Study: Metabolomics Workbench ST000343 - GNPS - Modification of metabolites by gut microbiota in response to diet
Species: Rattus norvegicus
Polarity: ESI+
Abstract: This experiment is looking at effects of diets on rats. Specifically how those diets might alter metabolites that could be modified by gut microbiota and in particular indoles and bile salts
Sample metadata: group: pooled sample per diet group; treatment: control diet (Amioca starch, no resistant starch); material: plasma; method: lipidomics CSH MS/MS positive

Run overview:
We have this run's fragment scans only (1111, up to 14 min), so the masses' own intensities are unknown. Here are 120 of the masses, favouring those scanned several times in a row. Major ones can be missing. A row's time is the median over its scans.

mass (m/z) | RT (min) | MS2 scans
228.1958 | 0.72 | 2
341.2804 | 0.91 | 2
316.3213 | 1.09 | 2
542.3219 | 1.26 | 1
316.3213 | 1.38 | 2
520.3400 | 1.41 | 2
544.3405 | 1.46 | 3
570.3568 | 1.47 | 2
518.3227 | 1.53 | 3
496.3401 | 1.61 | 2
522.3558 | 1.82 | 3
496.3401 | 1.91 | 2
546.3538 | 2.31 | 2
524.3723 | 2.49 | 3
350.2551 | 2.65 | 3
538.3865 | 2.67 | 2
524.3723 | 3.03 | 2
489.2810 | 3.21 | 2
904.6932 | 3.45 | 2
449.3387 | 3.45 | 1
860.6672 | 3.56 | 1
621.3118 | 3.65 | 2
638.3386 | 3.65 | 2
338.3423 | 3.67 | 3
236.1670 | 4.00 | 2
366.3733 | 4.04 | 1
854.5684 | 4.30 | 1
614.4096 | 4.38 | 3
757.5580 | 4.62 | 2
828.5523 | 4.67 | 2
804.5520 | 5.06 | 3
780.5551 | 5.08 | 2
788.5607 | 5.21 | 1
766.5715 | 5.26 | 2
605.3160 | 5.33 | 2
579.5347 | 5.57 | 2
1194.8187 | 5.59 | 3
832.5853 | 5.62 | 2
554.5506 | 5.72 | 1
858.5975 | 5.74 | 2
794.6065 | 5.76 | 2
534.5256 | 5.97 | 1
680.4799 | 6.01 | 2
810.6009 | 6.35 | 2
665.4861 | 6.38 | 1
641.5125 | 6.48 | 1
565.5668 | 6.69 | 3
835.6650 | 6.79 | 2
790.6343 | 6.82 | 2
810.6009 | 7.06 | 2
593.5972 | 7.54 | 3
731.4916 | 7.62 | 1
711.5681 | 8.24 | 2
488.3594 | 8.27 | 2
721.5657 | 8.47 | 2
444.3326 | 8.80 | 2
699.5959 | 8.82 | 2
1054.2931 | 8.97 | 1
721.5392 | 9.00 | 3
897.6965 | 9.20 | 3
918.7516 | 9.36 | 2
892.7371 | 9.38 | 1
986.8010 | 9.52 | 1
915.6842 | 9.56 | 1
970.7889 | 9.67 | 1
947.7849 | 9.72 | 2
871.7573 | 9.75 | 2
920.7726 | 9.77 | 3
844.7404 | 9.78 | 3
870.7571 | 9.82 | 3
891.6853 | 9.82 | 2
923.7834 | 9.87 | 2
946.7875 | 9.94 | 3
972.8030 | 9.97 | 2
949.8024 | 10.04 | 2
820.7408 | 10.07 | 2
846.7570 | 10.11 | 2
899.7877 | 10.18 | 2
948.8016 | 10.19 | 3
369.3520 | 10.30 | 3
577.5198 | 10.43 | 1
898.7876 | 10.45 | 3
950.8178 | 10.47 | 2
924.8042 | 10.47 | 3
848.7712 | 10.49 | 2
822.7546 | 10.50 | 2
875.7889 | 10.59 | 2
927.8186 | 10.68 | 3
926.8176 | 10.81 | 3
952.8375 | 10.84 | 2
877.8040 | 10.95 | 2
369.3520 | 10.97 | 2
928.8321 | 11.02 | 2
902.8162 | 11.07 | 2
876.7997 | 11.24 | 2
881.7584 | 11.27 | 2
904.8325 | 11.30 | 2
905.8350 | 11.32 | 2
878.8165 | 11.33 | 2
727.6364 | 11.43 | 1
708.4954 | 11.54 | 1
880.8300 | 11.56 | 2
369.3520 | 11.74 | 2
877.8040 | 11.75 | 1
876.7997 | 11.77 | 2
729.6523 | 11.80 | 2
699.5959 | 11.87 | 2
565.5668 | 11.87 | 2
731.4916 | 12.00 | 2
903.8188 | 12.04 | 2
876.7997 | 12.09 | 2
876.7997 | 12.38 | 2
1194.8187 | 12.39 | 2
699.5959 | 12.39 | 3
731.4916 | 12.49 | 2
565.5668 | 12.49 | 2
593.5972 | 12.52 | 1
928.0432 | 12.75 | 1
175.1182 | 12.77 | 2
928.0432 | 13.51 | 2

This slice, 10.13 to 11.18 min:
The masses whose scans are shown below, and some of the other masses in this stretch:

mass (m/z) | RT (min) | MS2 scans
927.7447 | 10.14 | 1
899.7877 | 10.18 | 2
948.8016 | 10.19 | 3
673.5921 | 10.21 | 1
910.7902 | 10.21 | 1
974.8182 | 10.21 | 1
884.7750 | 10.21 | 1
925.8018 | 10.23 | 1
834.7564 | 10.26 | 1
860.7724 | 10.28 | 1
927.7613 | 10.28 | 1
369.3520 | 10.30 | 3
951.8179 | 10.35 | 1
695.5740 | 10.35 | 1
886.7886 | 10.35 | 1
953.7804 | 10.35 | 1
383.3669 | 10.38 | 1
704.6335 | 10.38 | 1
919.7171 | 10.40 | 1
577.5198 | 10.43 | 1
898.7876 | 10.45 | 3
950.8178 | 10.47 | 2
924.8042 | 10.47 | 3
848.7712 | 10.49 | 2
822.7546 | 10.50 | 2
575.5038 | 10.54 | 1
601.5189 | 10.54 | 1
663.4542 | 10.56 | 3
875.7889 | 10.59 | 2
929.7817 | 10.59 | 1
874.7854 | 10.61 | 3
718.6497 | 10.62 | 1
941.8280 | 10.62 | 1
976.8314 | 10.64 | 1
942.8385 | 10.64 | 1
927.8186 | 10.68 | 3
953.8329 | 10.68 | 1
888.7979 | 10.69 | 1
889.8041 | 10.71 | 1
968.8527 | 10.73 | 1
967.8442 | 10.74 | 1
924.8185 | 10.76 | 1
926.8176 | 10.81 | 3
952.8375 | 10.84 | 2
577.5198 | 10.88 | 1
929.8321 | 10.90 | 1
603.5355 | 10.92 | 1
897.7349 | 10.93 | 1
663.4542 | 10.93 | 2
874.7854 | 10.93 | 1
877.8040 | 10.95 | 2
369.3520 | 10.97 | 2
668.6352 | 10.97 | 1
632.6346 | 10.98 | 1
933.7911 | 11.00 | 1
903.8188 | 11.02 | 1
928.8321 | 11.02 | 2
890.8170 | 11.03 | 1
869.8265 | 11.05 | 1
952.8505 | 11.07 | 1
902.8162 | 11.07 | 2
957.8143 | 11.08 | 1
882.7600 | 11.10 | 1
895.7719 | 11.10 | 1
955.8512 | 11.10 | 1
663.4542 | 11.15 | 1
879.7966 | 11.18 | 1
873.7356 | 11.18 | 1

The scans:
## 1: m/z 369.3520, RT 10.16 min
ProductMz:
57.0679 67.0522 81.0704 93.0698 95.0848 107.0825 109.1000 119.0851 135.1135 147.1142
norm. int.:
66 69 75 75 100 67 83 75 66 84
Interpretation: The ion is C27H45+.

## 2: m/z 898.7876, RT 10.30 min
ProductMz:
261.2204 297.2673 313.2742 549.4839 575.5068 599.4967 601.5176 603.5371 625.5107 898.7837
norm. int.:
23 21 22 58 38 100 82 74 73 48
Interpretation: The ion is C57H104NO6+.

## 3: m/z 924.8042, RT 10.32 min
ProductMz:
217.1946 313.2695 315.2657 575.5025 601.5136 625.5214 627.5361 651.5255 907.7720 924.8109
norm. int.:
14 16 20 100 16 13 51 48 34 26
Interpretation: Level 3: TG 56:6 | C59H102O6 | [M+NH4]+.
Peak formulas, by exact mass:
m/z 217.1946 C16H25+
m/z 575.5025 C37H67O4+
m/z 907.7720 C59H103O6+ (loss of NH3)

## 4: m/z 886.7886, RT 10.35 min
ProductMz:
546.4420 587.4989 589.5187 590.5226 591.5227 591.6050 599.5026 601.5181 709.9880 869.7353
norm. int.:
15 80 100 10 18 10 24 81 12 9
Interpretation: Level 3: TG 53:4 | C56H100O6 | [M+NH4]+.
Peak formulas, by exact mass:
m/z 589.5187 C38H69O4+
m/z 591.6050 C40H79O2+
m/z 599.5026 C39H67O4+
m/z 601.5181 C39H69O4+

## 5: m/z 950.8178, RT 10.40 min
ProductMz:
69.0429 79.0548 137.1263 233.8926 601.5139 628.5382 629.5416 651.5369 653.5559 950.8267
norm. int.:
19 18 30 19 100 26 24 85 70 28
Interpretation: The ion is C61H108NO6+.

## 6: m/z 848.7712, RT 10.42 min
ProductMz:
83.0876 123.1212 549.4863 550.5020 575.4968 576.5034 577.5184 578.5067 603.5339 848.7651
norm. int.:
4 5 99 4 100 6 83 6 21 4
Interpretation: Lipid: TG 50:2 (C53H98O6, [M+NH4]+).
Peak formulas, by exact mass:
m/z 549.4863 C35H65O4+
m/z 577.5184 C37H69O4+
m/z 603.5339 C39H71O4+
m/z 848.7651 C53H102NO6+ precursor

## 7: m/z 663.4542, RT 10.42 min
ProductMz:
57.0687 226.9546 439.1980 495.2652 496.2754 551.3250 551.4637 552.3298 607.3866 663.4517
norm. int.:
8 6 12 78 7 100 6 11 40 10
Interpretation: Likely Tris(2,4-di-tert-butylphenyl)phosphate, CC(C)(C)c1ccc(OP(=O)(Oc2ccc(C(C)(C)C)cc2C(C)(C)C)Oc2ccc(C(C)(C)C)cc2C(C)(C)C)c(C(C)(C)C)c1 or a close isomer (C42H63O4P, [M+H]+). Estimated probability 0.70.
Peak formulas, by exact mass:
m/z 57.0687 C4H9+
m/z 495.2652 C30H40O4P+
m/z 551.3250 C34H48O4P+
m/z 663.4517 C42H64O4P+ precursor
Structure candidates for C42H63O4P [M+H]+, most likely first:
Tris(2,4-di-tert-butylphenyl)phosphate, CC(C)(C)c1ccc(OP(=O)(Oc2ccc(C(C)(C)C)cc2C(C)(C)C)Oc2ccc(C(C)(C)C)cc2C(C)(C)C)c(C(C)(C)C)c1, p=0.39
something else, p=0.61

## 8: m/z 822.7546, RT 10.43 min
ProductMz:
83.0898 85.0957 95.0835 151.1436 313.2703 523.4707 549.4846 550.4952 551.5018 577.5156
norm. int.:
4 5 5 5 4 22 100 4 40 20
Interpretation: Level 3: TG 48:1 | C51H96O6 | [M+NH4]+.
Peak formulas, by exact mass:
m/z 523.4707 C33H63O4+
m/z 549.4846 C35H65O4+
m/z 551.5018 C35H67O4+
m/z 577.5156 C37H69O4+

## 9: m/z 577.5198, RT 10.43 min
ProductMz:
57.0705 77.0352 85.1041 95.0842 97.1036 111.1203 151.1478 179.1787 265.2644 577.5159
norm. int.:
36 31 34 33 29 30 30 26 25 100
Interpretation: Ion formula probably C37H69O4+.

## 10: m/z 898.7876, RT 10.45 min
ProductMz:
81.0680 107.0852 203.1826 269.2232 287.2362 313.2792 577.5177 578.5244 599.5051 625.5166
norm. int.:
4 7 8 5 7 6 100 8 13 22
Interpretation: Level 3: TG 54:5 | C57H100O6 | [M+NH4]+.
Peak formulas, by exact mass:
m/z 107.0852 C8H11+
m/z 287.2362 C20H31O+
m/z 577.5177 C37H69O4+
m/z 625.5166 C41H69O4+

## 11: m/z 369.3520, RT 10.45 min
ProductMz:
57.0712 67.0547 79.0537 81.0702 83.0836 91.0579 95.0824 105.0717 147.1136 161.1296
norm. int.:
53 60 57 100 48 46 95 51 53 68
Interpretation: The ion is C27H45+. A better scan would help confirm this. Some main peaks are unassigned, so the spectrum may be mixed.

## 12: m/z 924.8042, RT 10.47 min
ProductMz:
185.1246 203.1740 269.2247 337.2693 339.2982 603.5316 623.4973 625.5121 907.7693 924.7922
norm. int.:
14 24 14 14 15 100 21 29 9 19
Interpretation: [M+NH4]+ of TG 56:6, C59H102O6 (rule-based lipid annotation).
Peak formulas, by exact mass:
m/z 269.2247 C20H29+
m/z 603.5316 C39H71O4+
m/z 907.7693 C59H103O6+ (loss of NH3)
m/z 924.7922 C59H106NO6+ precursor

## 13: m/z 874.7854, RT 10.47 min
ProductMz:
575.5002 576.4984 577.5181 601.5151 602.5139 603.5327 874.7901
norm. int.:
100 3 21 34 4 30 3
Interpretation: [M+NH4]+ of TG 52:3, C55H100O6 (rule-based lipid annotation). Only the total of carbons and double bonds is known.
Peak formulas, by exact mass:
m/z 575.5002 C37H67O4+
m/z 577.5181 C37H69O4+
m/z 601.5151 C39H69O4+
m/z 603.5327 C39H71O4+
m/z 874.7901 C55H104NO6+ precursor

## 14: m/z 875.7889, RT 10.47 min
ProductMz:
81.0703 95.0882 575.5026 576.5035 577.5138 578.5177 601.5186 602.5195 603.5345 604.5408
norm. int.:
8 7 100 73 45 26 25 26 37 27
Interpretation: Ion formula probably C55H104NO6+.

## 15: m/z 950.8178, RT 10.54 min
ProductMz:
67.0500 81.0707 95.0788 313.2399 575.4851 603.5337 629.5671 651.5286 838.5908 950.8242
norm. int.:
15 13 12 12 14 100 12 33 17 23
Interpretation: [M+NH4]+ of TG 58:7, C61H104O6 (rule-based lipid annotation).
Peak formulas, by exact mass:
m/z 313.2399 C21H31NO+•
m/z 603.5337 C39H71O4+
m/z 629.5671 C38H77O6+
m/z 950.8242 C61H108NO6+ precursor

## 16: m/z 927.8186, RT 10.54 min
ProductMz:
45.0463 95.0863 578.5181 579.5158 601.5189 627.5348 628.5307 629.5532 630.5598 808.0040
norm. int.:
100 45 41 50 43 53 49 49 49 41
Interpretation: Ion formula probably C59H108NO6+. What was isolated is the M+1 isotope of that ion.

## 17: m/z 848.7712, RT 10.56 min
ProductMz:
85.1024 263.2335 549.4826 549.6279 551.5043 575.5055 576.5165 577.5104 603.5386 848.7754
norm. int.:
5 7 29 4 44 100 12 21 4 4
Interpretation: Lipid: TG 50:2 (C53H98O6, [M+NH4]+).
Peak formulas, by exact mass:
m/z 576.5165 C33H70NO6+
m/z 848.7754 C53H102NO6+ precursor

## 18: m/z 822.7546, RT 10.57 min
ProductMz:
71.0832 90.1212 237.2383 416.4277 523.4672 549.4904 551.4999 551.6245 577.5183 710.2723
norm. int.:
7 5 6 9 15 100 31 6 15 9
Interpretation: The ion is C51H100NO6+.

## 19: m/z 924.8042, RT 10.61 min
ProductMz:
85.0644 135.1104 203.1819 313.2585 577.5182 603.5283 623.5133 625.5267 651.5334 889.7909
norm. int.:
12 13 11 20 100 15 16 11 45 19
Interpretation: Ion C59H106NO6+, likely [M+NH4]+ of C59H102O6; structure open. Estimated probability 0.97. Class: Glycerolipids.
Peak formulas, by exact mass:
m/z 85.0644 C5H9O+
m/z 577.5182 C37H69O4+
m/z 651.5334 C43H71O4+

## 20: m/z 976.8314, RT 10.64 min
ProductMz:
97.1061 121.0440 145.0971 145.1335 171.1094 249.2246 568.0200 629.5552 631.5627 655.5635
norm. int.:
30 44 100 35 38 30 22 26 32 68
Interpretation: Ion formula probably C63H110NO6+. Some main peaks are unassigned, so the spectrum may be mixed.

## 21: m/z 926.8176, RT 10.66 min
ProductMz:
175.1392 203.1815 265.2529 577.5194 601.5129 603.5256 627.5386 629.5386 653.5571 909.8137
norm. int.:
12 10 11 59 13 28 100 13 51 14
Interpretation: The ion is C59H108NO6+.

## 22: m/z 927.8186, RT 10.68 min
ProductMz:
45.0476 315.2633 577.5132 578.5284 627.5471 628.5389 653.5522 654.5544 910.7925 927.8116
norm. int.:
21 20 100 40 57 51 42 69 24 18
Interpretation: Ion formula probably C59H108NO6+. What was isolated is the M+1 isotope of that ion.

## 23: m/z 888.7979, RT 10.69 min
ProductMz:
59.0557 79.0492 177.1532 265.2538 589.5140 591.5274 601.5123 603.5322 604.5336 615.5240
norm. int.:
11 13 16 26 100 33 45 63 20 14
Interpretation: [M+NH4]+ of TG 53:3, C56H102O6 (rule-based lipid annotation).
Peak formulas, by exact mass:
m/z 603.5322 C39H71O4+

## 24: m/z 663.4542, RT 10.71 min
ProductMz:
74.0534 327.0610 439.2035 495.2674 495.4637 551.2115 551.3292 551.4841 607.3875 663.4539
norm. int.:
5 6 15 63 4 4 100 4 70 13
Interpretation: The ion is C42H64O4P+. A better scan would help confirm this.

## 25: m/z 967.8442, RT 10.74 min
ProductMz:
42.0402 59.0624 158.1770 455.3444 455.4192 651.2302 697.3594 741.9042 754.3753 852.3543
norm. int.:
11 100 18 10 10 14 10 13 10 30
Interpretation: The ion is C61H111N2O6+. Another ion of the same compound would help confirm this. Some main peaks are unassigned, so the spectrum may be mixed.

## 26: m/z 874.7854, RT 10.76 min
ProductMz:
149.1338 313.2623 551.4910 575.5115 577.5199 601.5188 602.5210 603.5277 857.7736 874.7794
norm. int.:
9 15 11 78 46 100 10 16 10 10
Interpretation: The ion is C55H104NO6+. Estimated probability 1.00. Class: Glycerolipids.
Peak formulas, by exact mass:
m/z 601.5188 C39H69O4+
m/z 874.7794 C55H104NO6+ precursor

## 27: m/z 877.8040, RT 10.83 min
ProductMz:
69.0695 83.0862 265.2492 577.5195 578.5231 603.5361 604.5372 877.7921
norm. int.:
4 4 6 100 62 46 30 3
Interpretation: Ion formula probably C55H106NO6+.

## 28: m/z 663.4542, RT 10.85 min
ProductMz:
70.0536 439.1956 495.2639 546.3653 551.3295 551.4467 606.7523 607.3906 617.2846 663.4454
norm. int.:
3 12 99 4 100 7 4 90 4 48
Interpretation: Likely Tris(2,4-di-tert-butylphenyl)phosphate, CC(C)(C)c1ccc(OP(=O)(Oc2ccc(C(C)(C)C)cc2C(C)(C)C)Oc2ccc(C(C)(C)C)cc2C(C)(C)C)c(C(C)(C)C)c1 (C42H63O4P, [M+H]+). Estimated probability 0.78. Class: Organic phosphoric acids and derivatives.
Peak formulas, by exact mass:
m/z 495.2639 C30H40O4P+
m/z 607.3906 C38H56O4P+ (loss of C4H8)
m/z 663.4454 C42H64O4P+ precursor
Structure candidates for C42H63O4P [M+H]+, most likely first:
Tris(2,4-di-tert-butylphenyl)phosphate, CC(C)(C)c1ccc(OP(=O)(Oc2ccc(C(C)(C)C)cc2C(C)(C)C)Oc2ccc(C(C)(C)C)cc2C(C)(C)C)c(C(C)(C)C)c1, p=0.78
tris(3,5-ditert-butylphenyl) phosphate, CC(C)(C)c1cc(OP(=O)(Oc2cc(C(C)(C)C)cc(C(C)(C)C)c2)Oc2cc(C(C)(C)C)cc(C(C)(C)C)c2)cc(C(C)(C)C)c1, p=0.04
something else, p=0.18

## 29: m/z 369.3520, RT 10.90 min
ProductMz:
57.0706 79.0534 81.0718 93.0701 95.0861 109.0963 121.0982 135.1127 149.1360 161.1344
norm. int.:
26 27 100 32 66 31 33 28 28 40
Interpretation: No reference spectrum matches. No confident formula. By mass alone: 135.1127 C5H15N2O2+, 93.0701 C7H9+, 79.0534 C6H7+.

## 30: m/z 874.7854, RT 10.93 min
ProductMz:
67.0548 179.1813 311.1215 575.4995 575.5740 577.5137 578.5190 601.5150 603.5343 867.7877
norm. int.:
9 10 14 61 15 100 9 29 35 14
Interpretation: Level 3: TG 52:3 | C55H100O6 | [M+NH4]+. Only the total of carbons and double bonds is known.
Peak formulas, by exact mass:
m/z 67.0548 C5H7+
m/z 575.4995 C37H67O4+
m/z 575.5740 C39H75O2+
m/z 601.5150 C39H69O4+
m/z 603.5343 C39H71O4+

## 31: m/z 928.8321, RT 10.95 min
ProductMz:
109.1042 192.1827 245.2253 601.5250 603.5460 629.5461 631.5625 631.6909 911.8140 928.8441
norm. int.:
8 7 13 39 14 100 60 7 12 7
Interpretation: The ion is C59H110NO6+. Estimated probability 1.00. Class: Glycerolipids.
Peak formulas, by exact mass:
m/z 245.2253 C18H29+
m/z 629.5461 C41H73O4+
m/z 631.5625 C41H75O4+

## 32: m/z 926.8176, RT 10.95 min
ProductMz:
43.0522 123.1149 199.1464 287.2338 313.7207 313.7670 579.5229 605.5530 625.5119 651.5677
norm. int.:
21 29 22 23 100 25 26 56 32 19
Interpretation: The ion is C59H108NO6+.

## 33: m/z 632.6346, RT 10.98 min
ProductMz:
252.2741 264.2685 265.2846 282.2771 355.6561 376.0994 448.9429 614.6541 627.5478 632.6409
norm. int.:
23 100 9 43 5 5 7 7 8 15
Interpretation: [M+H-H2O]+ of Cer 18:1;O2/24:0, C42H83NO3 (rule-based lipid annotation). Double-bond positions are not determined.
Peak formulas, by exact mass:
m/z 264.2685 C18H34N+

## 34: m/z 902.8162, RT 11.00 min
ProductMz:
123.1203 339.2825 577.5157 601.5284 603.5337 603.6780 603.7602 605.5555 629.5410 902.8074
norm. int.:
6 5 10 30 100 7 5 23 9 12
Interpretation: triacylglycerol; TG 54:3; C57H104O6; [M+NH4]+.
Peak formulas, by exact mass:
m/z 577.5157 C37H69O4+
m/z 603.5337 C39H71O4+
m/z 603.6780 C43H87+
m/z 902.8074 C57H108NO6+ precursor

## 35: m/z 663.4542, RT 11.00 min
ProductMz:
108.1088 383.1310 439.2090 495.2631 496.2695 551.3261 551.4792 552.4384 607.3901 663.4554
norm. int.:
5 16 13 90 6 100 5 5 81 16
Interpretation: Likely Tris(2,4-di-tert-butylphenyl)phosphate, CC(C)(C)c1ccc(OP(=O)(Oc2ccc(C(C)(C)C)cc2C(C)(C)C)Oc2ccc(C(C)(C)C)cc2C(C)(C)C)c(C(C)(C)C)c1 (C42H63O4P, [M+H]+). A better scan would help confirm this. Estimated probability 0.78.
Peak formulas, by exact mass:
m/z 495.2631 C30H40O4P+
m/z 551.3261 C34H48O4P+
m/z 607.3901 C38H56O4P+ (loss of C4H8)
m/z 663.4554 C42H64O4P+ precursor
Structure candidates for C42H63O4P [M+H]+, most likely first:
Tris(2,4-di-tert-butylphenyl)phosphate, CC(C)(C)c1ccc(OP(=O)(Oc2ccc(C(C)(C)C)cc2C(C)(C)C)Oc2ccc(C(C)(C)C)cc2C(C)(C)C)c(C(C)(C)C)c1, p=0.78
something else, p=0.22

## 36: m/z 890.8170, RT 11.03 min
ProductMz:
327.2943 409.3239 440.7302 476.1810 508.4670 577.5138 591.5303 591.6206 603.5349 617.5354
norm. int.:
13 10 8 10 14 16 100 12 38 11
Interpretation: [M+NH4]+ of TG 53:2, C56H104O6 (rule-based lipid annotation).
Peak formulas, by exact mass:
m/z 603.5349 C39H71O4+
m/z 617.5354 C39H71NO4+•

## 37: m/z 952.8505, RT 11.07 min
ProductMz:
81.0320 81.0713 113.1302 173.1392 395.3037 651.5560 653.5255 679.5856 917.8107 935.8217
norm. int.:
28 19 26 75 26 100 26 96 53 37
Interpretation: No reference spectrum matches. No confident formula. Neutral losses: NH3 to 935.8217, H2O + NH3 to 917.8107. By mass alone: 173.1392 C7H17N4O+.

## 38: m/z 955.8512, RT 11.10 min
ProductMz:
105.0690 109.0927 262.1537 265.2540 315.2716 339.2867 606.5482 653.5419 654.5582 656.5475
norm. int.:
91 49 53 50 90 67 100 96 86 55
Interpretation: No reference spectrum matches. No confident formula. By mass alone: 105.0690 C8H9+.

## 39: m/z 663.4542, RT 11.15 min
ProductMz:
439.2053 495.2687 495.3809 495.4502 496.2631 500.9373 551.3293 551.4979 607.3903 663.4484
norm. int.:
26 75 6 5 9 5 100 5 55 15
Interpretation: The ion is C42H64O4P+.

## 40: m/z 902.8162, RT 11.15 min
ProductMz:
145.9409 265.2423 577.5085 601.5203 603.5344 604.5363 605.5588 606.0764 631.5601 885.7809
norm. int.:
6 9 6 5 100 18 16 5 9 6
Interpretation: triacylglycerol; TG 54:3; C57H104O6; [M+NH4]+.
Peak formulas, by exact mass:
m/z 603.5344 C39H71O4+

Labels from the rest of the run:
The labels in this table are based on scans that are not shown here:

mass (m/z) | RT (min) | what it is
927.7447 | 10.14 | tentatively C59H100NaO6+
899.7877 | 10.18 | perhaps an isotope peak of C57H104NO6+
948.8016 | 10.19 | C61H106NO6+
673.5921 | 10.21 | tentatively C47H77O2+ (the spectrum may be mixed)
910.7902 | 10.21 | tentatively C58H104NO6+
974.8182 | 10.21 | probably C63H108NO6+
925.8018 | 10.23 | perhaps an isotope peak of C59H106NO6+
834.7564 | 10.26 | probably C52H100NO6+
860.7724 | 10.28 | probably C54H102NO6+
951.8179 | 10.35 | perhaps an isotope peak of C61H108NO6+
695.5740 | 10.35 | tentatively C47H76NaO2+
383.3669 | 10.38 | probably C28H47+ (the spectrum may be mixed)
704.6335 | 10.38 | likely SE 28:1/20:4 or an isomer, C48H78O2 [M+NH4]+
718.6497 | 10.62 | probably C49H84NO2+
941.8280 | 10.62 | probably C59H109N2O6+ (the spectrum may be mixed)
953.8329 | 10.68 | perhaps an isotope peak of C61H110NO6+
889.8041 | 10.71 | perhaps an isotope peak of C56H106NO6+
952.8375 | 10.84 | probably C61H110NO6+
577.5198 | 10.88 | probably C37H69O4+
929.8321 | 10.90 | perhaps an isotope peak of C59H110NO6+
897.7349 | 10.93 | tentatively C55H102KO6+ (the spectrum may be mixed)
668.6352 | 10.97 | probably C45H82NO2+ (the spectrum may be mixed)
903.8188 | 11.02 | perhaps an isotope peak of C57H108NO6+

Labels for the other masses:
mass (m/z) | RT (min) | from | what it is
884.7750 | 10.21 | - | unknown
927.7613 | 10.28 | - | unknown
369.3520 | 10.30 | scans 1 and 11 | probably C27H45+
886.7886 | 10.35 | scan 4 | TG 53:4, C56H100O6 [M+NH4]+
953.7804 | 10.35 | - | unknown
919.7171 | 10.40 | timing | probably [M+K]+ of the molecule that gives 898.7876 (TG 54:5)
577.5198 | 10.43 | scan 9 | tentatively C37H69O4+
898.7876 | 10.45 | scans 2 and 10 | TG 54:5, C57H100O6 [M+NH4]+
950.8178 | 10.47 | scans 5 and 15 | TG 58:7, C61H104O6 [M+NH4]+
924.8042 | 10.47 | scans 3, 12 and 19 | TG 56:6, C59H102O6 [M+NH4]+
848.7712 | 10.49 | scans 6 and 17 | TG 50:2, C53H98O6 [M+NH4]+
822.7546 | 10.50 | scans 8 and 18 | TG 48:1, C51H96O6 [M+NH4]+
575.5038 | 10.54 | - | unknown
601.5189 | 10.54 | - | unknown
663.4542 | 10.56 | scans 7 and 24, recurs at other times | likely Tris(2,4-di-tert-butylphenyl)phosphate or an isomer, C42H63O4P [M+H]+, usually a lab contaminant (perhaps background, or a peak's tail)
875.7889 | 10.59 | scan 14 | perhaps an isotope peak of C55H104NO6+
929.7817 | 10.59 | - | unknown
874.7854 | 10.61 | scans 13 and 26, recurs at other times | TG 52:3, C55H100O6 [M+NH4]+ (perhaps background, or a peak's tail)
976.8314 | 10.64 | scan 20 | tentatively C63H110NO6+ (the spectrum may be mixed)
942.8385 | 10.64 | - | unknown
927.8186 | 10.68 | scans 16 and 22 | perhaps an isotope peak of C59H108NO6+
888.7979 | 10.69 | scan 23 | TG 53:3, C56H102O6 [M+NH4]+
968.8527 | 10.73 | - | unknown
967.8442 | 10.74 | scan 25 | probably C61H111N2O6+ (the spectrum may be mixed)
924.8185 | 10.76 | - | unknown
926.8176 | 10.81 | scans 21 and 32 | probably C59H108NO6+
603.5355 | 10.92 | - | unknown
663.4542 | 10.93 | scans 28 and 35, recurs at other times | likely Tris(2,4-di-tert-butylphenyl)phosphate, C42H63O4P [M+H]+, usually a lab contaminant (perhaps background, or a peak's tail)
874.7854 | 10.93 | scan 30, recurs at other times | TG 52:3, C55H100O6 [M+NH4]+ (perhaps background, or a peak's tail)
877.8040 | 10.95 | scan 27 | perhaps an isotope peak of C55H106NO6+
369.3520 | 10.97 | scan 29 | unknown
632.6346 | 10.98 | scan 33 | Cer 18:1;O2/24:0, C42H83NO3 [M+H-H2O]+
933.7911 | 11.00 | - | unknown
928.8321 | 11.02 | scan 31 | C59H110NO6+
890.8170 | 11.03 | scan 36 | TG 53:2, C56H104O6 [M+NH4]+
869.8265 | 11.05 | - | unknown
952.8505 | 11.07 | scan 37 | unknown
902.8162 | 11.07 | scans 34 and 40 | TG 54:3, C57H104O6 [M+NH4]+
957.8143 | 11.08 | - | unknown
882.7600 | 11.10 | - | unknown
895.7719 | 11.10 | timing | probably [M+Na]+ of the molecule that gives 890.8170 (TG 53:2)
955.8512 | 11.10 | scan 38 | unknown
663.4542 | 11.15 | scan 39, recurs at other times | probably C42H64O4P+ (perhaps background, or a peak's tail)
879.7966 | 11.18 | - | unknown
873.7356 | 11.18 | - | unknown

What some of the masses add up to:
- At 10.45 min, 2 masses probably come from one molecule, TG 54:5 (C57H100O6): 898.7876 [M+NH4]+ and 919.7171 [M+K]+.
- At 11.03 min, 2 masses probably come from one molecule, TG 53:2 (C56H104O6): 890.8170 [M+NH4]+ and 895.7719 [M+Na]+.